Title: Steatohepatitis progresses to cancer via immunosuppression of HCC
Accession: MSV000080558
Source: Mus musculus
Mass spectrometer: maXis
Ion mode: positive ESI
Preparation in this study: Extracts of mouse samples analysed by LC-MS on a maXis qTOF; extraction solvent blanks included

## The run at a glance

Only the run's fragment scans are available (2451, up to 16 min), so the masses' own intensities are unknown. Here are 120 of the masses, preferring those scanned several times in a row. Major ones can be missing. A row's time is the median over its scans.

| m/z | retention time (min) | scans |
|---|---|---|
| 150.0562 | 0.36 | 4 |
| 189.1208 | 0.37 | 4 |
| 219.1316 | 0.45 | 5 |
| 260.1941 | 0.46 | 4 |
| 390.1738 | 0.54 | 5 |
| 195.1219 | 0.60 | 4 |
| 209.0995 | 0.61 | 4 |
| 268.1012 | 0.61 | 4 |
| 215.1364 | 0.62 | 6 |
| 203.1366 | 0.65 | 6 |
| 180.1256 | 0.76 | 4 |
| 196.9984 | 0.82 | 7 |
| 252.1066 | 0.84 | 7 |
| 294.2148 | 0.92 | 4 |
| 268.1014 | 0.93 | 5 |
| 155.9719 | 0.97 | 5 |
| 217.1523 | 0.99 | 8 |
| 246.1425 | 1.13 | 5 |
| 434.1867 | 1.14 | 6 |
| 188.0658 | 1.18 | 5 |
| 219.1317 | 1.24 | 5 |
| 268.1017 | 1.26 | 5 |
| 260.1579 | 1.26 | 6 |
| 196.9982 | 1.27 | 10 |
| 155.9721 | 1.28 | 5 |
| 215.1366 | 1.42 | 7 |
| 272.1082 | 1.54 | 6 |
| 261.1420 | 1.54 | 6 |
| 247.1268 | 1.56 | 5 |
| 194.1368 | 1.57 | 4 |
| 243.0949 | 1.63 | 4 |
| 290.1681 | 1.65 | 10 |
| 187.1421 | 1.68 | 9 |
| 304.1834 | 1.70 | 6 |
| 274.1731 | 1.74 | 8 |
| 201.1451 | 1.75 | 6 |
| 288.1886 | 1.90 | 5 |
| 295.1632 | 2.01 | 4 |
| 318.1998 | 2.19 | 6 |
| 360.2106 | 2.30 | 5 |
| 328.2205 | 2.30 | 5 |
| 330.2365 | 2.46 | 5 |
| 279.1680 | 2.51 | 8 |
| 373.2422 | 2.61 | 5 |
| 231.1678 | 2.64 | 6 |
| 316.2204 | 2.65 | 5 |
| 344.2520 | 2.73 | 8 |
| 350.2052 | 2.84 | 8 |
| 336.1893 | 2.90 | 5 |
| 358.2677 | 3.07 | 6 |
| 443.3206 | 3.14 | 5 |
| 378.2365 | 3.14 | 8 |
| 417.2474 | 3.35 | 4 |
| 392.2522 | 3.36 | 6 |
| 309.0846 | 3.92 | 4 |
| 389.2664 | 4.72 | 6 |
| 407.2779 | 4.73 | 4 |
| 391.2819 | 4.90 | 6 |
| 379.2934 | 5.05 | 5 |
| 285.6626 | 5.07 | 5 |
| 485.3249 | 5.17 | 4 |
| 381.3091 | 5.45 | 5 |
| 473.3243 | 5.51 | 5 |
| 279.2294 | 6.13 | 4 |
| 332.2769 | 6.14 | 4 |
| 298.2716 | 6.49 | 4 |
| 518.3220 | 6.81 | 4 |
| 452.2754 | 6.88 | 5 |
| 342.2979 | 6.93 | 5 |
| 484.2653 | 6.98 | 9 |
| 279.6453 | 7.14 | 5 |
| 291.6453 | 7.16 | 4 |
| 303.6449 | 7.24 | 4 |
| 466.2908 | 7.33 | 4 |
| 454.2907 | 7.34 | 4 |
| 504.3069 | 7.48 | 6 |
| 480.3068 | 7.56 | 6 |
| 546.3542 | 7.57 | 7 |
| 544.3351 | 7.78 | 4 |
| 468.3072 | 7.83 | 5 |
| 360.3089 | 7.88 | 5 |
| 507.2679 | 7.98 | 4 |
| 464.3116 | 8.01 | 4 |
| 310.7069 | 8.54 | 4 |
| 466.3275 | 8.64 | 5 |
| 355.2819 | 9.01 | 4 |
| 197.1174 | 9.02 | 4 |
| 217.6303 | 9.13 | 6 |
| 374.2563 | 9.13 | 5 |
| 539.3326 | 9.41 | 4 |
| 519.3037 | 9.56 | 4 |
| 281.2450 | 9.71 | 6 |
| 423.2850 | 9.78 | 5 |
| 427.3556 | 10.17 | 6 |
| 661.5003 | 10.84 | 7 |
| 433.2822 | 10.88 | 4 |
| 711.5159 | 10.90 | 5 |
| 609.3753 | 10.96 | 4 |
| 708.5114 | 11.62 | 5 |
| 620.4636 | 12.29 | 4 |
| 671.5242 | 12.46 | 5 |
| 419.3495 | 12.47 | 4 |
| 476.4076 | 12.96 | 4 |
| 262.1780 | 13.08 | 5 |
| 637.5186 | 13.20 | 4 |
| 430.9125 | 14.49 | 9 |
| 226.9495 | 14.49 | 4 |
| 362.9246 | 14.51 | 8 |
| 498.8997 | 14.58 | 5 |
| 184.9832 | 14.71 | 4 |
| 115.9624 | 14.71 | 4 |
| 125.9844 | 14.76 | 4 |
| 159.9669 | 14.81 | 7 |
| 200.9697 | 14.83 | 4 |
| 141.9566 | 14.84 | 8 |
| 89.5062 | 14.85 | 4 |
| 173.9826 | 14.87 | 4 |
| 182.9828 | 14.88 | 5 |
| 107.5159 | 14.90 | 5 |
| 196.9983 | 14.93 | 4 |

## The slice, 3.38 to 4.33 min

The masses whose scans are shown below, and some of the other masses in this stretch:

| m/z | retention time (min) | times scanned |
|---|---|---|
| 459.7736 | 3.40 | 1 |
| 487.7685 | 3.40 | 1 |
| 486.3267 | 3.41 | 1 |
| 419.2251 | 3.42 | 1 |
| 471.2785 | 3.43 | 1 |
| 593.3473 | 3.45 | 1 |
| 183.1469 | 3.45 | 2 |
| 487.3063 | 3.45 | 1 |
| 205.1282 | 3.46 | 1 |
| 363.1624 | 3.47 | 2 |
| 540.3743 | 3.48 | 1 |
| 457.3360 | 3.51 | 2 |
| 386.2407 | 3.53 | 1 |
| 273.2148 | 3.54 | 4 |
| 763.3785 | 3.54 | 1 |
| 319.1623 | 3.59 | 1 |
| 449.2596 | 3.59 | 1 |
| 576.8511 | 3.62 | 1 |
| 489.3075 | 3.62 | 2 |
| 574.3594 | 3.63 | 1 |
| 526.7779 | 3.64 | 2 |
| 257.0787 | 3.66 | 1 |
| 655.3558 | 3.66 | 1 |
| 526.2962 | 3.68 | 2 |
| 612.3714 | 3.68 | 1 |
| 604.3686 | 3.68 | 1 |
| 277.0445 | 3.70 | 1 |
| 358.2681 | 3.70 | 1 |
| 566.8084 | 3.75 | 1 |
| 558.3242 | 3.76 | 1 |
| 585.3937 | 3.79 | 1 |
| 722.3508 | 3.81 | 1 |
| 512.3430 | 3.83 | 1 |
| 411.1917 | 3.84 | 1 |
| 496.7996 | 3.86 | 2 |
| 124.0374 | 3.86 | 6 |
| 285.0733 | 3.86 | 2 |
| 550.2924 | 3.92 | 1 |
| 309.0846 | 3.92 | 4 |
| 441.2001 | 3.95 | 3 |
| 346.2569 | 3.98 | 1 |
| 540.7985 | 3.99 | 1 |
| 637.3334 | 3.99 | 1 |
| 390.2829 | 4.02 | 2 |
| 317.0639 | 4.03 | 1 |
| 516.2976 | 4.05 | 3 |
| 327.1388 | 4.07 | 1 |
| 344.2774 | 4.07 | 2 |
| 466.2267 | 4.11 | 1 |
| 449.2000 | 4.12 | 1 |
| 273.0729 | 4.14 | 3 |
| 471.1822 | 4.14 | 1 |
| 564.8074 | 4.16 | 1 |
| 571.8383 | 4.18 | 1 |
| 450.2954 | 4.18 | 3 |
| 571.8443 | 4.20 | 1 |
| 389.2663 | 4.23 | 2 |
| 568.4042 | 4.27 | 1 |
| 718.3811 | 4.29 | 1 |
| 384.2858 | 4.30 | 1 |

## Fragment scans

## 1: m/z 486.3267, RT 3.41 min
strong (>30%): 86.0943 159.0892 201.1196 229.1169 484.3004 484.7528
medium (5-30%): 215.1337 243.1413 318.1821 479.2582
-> Ion C23H44N5O6+, likely [M+H]+ of C23H43N5O6; structure open. A better scan would help confirm this. Confidence 0.70.
Peak formulas, by exact mass:
- 229.1169 = C10H17N2O4+

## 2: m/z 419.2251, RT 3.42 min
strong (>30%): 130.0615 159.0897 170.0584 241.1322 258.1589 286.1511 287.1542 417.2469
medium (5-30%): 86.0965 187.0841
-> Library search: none. No confident formula. Fragments with one fitting formula: 86.0965 C5H12N+.

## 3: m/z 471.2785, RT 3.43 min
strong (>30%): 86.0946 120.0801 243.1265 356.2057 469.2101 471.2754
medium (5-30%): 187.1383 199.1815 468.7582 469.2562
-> Best ion formula, uncertain: C22H39N4O7+. A better scan would help confirm this. Confidence 0.78.
Peak formulas, by exact mass:
- 120.0801 = C8H10N+
- 199.1815 = C11H23N2O+
- 356.2057 = C18H30NO6+
- 471.2754 = C22H39N4O7+ precursor

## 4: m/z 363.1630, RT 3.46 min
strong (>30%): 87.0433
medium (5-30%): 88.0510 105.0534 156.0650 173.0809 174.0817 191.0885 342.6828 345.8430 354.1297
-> [M+H]+ of C16H26O9; best candidate, uncertain: CC(O)CC(=O)OC(C)CC(=O)OC(C)CC(=O)OC(C)CC(=O)O. A better scan would help confirm this. Confidence 0.65.
Possible structures for C16H26O9 [M+H]+ (probability):
- 0.65 CC(O)CC(=O)OC(C)CC(=O)OC(C)CC(=O)OC(C)CC(=O)O
- 0.35 something else
Peak formulas, by exact mass:
- 87.0433 = C4H7O2+
- 105.0534 = C4H9O3+
- 173.0809 = C8H13O4+

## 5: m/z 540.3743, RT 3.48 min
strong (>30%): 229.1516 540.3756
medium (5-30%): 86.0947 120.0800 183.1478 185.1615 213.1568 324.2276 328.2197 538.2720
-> Ion C27H50N5O6+, likely [M+H]+ of C27H49N5O6; structure open. A better scan would help confirm this. Confidence 0.82.
Peak formulas, by exact mass:
- 86.0947 = C5H12N+
- 120.0800 = C8H10N+
- 324.2276 = C17H30N3O3+
- 540.3756 = C27H50N5O6+ precursor

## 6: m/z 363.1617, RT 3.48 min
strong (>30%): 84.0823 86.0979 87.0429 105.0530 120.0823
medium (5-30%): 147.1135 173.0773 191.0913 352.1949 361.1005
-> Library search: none. No confident formula. Fragments with one fitting formula: 105.0530 C4H9O3+, 87.0429 C4H7O2+, 86.0979 C5H12N+, 84.0823 C5H10N+.

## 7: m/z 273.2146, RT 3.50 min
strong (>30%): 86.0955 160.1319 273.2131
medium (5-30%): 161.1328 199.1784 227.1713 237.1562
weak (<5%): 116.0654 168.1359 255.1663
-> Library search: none. Ranked ion formulas (unconfirmed): C14H29N2O3+ 0.10. Neutral losses: C2H6O to 227.1713. Fragments with one fitting formula: 86.0955 C5H12N+.

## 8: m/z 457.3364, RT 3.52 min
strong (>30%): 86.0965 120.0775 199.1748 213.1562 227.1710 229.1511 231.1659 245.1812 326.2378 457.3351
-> Composition C23H45N4O5+; not identified further. A better scan would help confirm this.

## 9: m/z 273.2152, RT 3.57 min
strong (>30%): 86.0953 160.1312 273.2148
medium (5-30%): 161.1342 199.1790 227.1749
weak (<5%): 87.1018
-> Best ion formula, uncertain: C14H29N2O3+. A better scan would help confirm this.

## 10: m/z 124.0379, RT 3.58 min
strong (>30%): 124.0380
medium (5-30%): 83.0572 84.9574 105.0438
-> Best ion formula, uncertain: C6H6NO2+. A better scan would help confirm this.

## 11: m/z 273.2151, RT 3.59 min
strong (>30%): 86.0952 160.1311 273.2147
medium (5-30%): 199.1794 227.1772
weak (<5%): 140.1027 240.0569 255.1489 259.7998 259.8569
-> Ion C14H29N2O3+, likely [M+H]+ of C14H28N2O3; structure open. A better scan would help confirm this. Confidence 0.84.
Peak formulas, by exact mass:
- 86.0952 = C5H12N+
- 199.1794 = C11H23N2O+
- 227.1772 = C12H23N2O2+
- 273.2147 = C14H29N2O3+ precursor

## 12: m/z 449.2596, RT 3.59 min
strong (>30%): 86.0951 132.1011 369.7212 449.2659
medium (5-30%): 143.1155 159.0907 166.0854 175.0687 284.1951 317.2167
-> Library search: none. No confident formula. Neutral losses: C5H8O4 to 317.2167. Fragments with one fitting formula: 86.0951 C5H12N+.

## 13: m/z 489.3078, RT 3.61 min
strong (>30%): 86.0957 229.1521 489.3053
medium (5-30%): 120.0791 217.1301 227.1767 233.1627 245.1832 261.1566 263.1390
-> Ion C26H41N4O5+, likely [M+H]+ of C26H40N4O5; structure open. Confidence 0.76.
Peak formulas, by exact mass:
- 86.0957 = C5H12N+
- 120.0791 = C8H10N+
- 217.1301 = C8H17N4O3+
- 227.1767 = C12H23N2O2+
- 229.1521 = C11H21N2O3+
- 245.1832 = C12H25N2O3+
- 261.1566 = C10H21N4O4+
- 263.1390 = C14H19N2O3+
- 489.3053 = C26H41N4O5+ precursor

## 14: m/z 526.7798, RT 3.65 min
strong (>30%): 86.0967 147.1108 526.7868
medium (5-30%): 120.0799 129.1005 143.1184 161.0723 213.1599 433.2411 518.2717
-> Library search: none. No confident formula. Fragments with one fitting formula: 86.0967 C5H12N+.

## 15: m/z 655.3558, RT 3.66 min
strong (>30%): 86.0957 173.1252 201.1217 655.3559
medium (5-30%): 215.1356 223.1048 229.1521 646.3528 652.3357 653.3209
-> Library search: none. No confident formula. Fragments with one fitting formula: 86.0957 C5H12N+.

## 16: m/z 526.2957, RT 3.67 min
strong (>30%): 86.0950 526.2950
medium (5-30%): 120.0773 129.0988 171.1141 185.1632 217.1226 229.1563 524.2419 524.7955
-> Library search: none. No confident formula. Fragments with one fitting formula: 86.0950 C5H12N+.

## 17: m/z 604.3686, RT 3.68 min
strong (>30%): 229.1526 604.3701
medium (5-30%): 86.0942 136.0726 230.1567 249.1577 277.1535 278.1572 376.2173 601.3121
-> Best ion formula, uncertain: C31H50N5O7+. Confidence 0.57.
Possible structures for C31H49N5O7 [M+H]+ (probability):
- 0.08 CCC(C)C(NC(=O)C(N)Cc1ccc(O)cc1)C(=O)NC(C(=O)N1CCCC1C(=O)NC(CC(C)C)C(=O)O)C(C)C
- 0.05 CCC(C)C(NC(=O)C1CCCN1C(=O)C(NC(=O)C(Cc1ccc(O)cc1)NC(=O)C(N)CC(C)C)C(C)C)C(=O)O (in silico)
- 0.87 something else
Peak formulas, by exact mass:
- 136.0726 = C3H10N3O3+
- 277.1535 = C15H21N2O3+
- 376.2173 = C15H30N5O6+
- 604.3701 = C31H50N5O7+ precursor

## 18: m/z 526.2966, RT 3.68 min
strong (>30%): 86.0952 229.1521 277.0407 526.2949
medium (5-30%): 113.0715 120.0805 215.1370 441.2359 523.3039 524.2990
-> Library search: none. No confident formula. Fragments with one fitting formula: 113.0715 C5H9N2O+, 86.0952 C5H12N+.

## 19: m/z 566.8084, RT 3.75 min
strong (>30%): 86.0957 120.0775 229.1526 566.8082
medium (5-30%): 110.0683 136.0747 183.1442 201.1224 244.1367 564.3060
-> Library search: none. No confident formula. Fragments with one fitting formula: 86.0957 C5H12N+.

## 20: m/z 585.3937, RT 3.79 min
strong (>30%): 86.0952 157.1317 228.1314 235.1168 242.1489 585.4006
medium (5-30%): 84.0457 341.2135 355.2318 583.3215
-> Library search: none. No confident formula. Fragments with one fitting formula: 86.0952 C5H12N+, 84.0457 C4H6NO+.

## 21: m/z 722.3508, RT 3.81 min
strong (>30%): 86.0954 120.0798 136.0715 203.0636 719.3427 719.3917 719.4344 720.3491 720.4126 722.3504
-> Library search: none. No confident formula. Fragments with one fitting formula: 86.0954 C5H12N+.

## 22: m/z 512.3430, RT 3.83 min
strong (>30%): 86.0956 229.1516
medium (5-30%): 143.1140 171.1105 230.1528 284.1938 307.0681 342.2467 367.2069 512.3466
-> Ion C25H46N5O6+, likely [M+H]+ of C25H45N5O6; structure open. A better scan would help confirm this. Confidence 0.90.
Peak formulas, by exact mass:
- 86.0956 = C5H12N+
- 342.2467 = C16H32N5O3+
- 512.3466 = C25H46N5O6+ precursor

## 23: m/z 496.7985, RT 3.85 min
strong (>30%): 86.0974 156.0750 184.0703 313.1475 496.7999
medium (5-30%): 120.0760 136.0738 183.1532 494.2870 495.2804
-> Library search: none. No confident formula. Fragments with one fitting formula: 86.0974 C5H12N+.

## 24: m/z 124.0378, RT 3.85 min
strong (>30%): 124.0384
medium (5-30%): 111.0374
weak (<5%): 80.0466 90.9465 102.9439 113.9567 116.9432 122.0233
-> Composition C6H6NO2+; not identified further. A better scan would help confirm this.

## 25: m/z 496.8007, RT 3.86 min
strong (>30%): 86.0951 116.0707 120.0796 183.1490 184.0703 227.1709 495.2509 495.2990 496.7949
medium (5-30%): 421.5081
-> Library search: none. No confident formula. Fragments with one fitting formula: 116.0707 C5H10NO2+, 86.0951 C5H12N+.

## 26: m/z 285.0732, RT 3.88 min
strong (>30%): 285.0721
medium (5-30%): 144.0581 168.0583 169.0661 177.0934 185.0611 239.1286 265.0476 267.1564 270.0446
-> Best ion formula, uncertain: C16H13O5+. A better scan would help confirm this.

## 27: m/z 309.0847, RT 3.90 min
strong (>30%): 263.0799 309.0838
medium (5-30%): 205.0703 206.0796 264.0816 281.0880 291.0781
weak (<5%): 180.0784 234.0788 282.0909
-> Likely Flazin, O=C(O)c1cc2c([nH]c3ccccc32)c(-c2ccc(CO)o2)n1 (C17H12N2O4, [M+H]+). Confidence 0.79. Likely class: Harmala alkaloids.
Possible structures for C17H12N2O4 [M+H]+ (probability):
- 0.79 Flazin, O=C(O)c1cc2c([nH]c3ccccc32)c(-c2ccc(CO)o2)n1
- 0.21 something else
Peak formulas, by exact mass:
- 263.0799 = C16H11N2O2+
- 291.0781 = C17H11N2O3+
- 309.0838 = C17H13N2O4+ precursor

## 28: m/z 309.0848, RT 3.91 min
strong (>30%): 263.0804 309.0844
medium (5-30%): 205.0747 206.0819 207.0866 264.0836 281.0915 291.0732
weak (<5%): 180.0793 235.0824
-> Likely Flazin, O=C(O)c1cc2c([nH]c3ccccc32)c(-c2ccc(CO)o2)n1 (C17H12N2O4, [M+H]+). Confidence 0.80.
Possible structures for C17H12N2O4 [M+H]+ (probability):
- 0.80 Flazin, O=C(O)c1cc2c([nH]c3ccccc32)c(-c2ccc(CO)o2)n1
- 0.20 something else
Peak formulas, by exact mass:
- 180.0793 = C13H10N+
- 205.0747 = C14H9N2+
- 263.0804 = C16H11N2O2+
- 281.0915 = C16H13N2O3+
- 291.0732 = C17H11N2O3+
- 309.0844 = C17H13N2O4+ precursor

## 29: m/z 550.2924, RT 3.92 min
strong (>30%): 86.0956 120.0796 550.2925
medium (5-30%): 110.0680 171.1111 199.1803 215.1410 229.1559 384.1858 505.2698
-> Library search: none. No confident formula. Neutral losses: CH3NO to 505.2698. Fragments with one fitting formula: 86.0956 C5H12N+.

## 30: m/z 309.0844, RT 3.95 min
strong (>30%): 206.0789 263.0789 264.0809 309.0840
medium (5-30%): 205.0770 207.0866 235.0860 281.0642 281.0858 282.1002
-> Best ion formula, uncertain: C17H13N2O4+. A better scan would help confirm this.

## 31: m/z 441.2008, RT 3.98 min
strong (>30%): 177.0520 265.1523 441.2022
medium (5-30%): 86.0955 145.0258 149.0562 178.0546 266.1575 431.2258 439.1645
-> Likely Diferuloyl putrescine, COc1cc(C=CC(=O)NCCCCNC(=O)C=Cc2ccc(O)c(OC)c2)ccc1O or a close isomer (C24H28N2O6, [M+H]+). Confidence 0.75.
Possible structures for C24H28N2O6 [M+H]+ (probability):
- 0.43 Diferuloyl putrescine, COc1cc(C=CC(=O)NCCCCNC(=O)C=Cc2ccc(O)c(OC)c2)ccc1O
- 0.10 COc1ccc(C=CC(=O)NCCCCNC(=O)C=Cc2ccc(OC)c(O)c2)cc1O
- 0.47 something else
Peak formulas, by exact mass:
- 86.0955 = C5H12N+
- 145.0258 = C4H5N2O4+
- 149.0562 = C4H9N2O4+
- 177.0520 = C5H9N2O5+
- 441.2022 = C24H29N2O6+ precursor

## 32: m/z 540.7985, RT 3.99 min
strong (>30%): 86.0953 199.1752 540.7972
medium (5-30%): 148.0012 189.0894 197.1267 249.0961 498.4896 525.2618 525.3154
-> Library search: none. No confident formula. Fragments with one fitting formula: 86.0953 C5H12N+.

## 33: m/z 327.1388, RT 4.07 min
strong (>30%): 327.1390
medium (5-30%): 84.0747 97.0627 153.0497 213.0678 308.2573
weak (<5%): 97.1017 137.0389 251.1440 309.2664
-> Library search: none. No confident formula. Fragments with one fitting formula: 97.1017 C7H13+.

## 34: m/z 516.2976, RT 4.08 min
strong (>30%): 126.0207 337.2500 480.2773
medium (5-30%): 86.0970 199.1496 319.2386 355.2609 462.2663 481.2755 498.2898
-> [M+H]+ of C26H45NO7S; best candidate, uncertain: taurohyocholic acid, CC(CCC(=O)NCCS(=O)(=O)O)C1CCC2C3C(O)C(O)C4CC(O)CCC4(C)C3CCC12C. Confidence 0.52.
Possible structures for C26H45NO7S [M+H]+ (probability):
- 0.52 taurohyocholic acid, CC(CCC(=O)NCCS(=O)(=O)O)C1CCC2C3C(O)C(O)C4CC(O)CCC4(C)C3CCC12C
- 0.07 CC(CCC(=O)NCCS(=O)(=O)O)C1CCC2C3CC(O)C4CC(O)CCC4(C)C3CC(O)C12C
- 0.05 CC(CCC(=O)NCCS(=O)(=O)O)C1CCC2C3(O)CCC4CC(O)CCC4(C)C3CC(O)C12C
- 0.36 something else
Peak formulas, by exact mass:
- 86.0970 = C5H12N+
- 126.0207 = C2H8NO3S+
- 319.2386 = C24H31+
- 337.2500 = C24H33O+
- 355.2609 = C24H35O2+
- 462.2663 = C26H40NO4S+
- 480.2773 = C26H42NO5S+
- 498.2898 = C26H44NO6S+

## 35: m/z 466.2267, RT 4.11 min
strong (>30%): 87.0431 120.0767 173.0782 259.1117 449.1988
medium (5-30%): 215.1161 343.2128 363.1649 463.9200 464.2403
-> Best ion formula, uncertain: C20H36NO11+. This ion alone may not settle the call.

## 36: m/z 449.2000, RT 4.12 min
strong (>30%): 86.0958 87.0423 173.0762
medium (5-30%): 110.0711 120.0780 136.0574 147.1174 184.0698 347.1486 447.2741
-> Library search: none. No confident formula. Fragments with one fitting formula: 147.1174 C11H15+, 87.0423 C4H7O2+, 86.0958 C5H12N+.

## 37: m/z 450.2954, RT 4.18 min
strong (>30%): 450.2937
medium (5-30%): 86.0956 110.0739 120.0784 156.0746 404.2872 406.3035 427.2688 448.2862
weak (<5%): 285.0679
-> Best ion formula, uncertain: C24H40N3O5+. A better scan would help confirm this.

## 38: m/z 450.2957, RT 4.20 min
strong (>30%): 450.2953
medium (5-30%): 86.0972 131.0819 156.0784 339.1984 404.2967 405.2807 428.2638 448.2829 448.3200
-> Best ion formula, uncertain: C24H40N3O5+. A better scan would help confirm this. Confidence 0.84.
Peak formulas, by exact mass:
- 86.0972 = C5H12N+
- 131.0819 = C5H11N2O2+
- 339.1984 = C22H27O3+
- 450.2953 = C24H40N3O5+ precursor

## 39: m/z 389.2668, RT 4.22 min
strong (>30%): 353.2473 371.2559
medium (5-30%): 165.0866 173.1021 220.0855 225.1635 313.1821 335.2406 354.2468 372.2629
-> Best ion formula, uncertain: C24H37O4+. Confidence 0.86. Likely class: Steroids and steroid derivatives.
Possible structures for C24H36O4 [M+H]+ (probability):
- 0.10 3,12-Diketocholanic acid, CC(CCC(=O)O)C1CCC2C3CCC4CC(=O)CCC4(C)C3CC(=O)C12C
- 0.06 3beta-Hydroxy-11-oxo-5beta-chol-8-en-24-oic Acid, CC(CCC(=O)O)C1CCC2C3=C(C(=O)CC21C)C1(C)CCC(O)CC1CC3
- 0.03 7alpha-hydroxy-3-oxochol-4-en-24-oate, CC(CCC(=O)O)C1CCC2C3C(O)CC4=CC(=O)CCC4(C)C3CCC12C
- 0.81 something else
Peak formulas, by exact mass:
- 225.1635 = C17H21+
- 353.2473 = C24H33O2+
- 371.2559 = C24H35O3+

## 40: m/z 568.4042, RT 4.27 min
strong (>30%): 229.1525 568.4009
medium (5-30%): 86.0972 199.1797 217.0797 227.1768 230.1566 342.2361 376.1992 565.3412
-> Ion C29H54N5O6+, likely [M+H]+ of C29H53N5O6; structure open. A better scan would help confirm this. Confidence 0.86.
Peak formulas, by exact mass:
- 86.0972 = C5H12N+
- 199.1797 = C11H23N2O+
- 568.4009 = C29H54N5O6+ precursor

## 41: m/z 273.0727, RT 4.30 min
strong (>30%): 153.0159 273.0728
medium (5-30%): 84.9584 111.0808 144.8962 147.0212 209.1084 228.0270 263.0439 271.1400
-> Composition C15H13O5+; not identified further. A better scan would help confirm this.

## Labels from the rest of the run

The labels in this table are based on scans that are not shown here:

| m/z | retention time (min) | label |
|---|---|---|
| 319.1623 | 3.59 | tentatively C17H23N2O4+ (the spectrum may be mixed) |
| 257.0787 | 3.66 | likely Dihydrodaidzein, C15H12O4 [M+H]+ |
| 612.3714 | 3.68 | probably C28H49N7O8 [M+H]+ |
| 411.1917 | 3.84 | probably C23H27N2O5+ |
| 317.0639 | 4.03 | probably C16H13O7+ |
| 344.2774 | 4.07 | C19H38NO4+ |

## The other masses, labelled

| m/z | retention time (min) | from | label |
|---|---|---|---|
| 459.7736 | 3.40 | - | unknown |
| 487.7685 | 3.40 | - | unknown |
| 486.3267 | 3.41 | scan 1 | probably C23H43N5O6 [M+H]+ |
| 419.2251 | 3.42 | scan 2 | unknown |
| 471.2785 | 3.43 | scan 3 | tentatively C22H39N4O7+ |
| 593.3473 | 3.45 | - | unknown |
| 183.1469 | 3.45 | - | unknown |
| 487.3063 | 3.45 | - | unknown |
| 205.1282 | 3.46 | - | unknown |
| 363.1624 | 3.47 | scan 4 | tentatively CC(O)CC(=O)OC(C)CC(=O)OC(C)CC(=O)OC(C)CC(=O)O, C16H26O9 [M+H]+ |
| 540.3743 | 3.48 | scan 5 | probably C27H49N5O6 [M+H]+ |
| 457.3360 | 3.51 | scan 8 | probably C23H45N4O5+ |
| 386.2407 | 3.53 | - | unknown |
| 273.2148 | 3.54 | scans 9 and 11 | probably C14H28N2O3 [M+H]+ |
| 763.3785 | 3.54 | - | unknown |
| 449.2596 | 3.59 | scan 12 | unknown |
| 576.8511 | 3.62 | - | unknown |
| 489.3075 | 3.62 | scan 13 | probably C26H40N4O5 [M+H]+ |
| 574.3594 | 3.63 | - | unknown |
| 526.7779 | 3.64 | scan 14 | unknown |
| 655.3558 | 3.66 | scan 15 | unknown |
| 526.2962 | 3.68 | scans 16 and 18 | unknown |
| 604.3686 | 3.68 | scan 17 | tentatively C31H50N5O7+ |
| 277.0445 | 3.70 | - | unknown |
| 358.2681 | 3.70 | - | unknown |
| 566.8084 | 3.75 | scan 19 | unknown |
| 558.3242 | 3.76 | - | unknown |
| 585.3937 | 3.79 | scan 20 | unknown |
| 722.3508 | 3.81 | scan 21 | unknown |
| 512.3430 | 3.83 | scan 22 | probably C25H45N5O6 [M+H]+ |
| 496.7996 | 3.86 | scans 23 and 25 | unknown |
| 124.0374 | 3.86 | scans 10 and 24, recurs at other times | tentatively C6H6NO2+ (perhaps background, or a peak's tail) |
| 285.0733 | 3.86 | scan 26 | tentatively C16H13O5+ |
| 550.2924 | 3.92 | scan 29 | unknown |
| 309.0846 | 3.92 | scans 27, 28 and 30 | likely Flazin, C17H12N2O4 [M+H]+ |
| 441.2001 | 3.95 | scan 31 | likely Diferuloyl putrescine or an isomer, C24H28N2O6 [M+H]+ |
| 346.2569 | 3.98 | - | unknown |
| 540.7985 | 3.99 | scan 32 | unknown |
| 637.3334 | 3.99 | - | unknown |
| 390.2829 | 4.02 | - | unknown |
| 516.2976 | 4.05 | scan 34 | tentatively taurohyocholic acid, C26H45NO7S [M+H]+ |
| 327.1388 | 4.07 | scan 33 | unknown |
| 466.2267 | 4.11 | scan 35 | tentatively C20H36NO11+ |
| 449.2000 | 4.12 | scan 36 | unknown |
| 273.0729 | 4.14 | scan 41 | probably C15H13O5+ |
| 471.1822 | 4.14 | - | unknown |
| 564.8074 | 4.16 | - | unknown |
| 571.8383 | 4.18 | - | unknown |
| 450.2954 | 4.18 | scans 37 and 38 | tentatively C24H40N3O5+ |
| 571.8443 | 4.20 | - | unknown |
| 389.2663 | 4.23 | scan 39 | tentatively C24H37O4+ |
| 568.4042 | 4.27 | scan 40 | probably C29H53N5O6 [M+H]+ |
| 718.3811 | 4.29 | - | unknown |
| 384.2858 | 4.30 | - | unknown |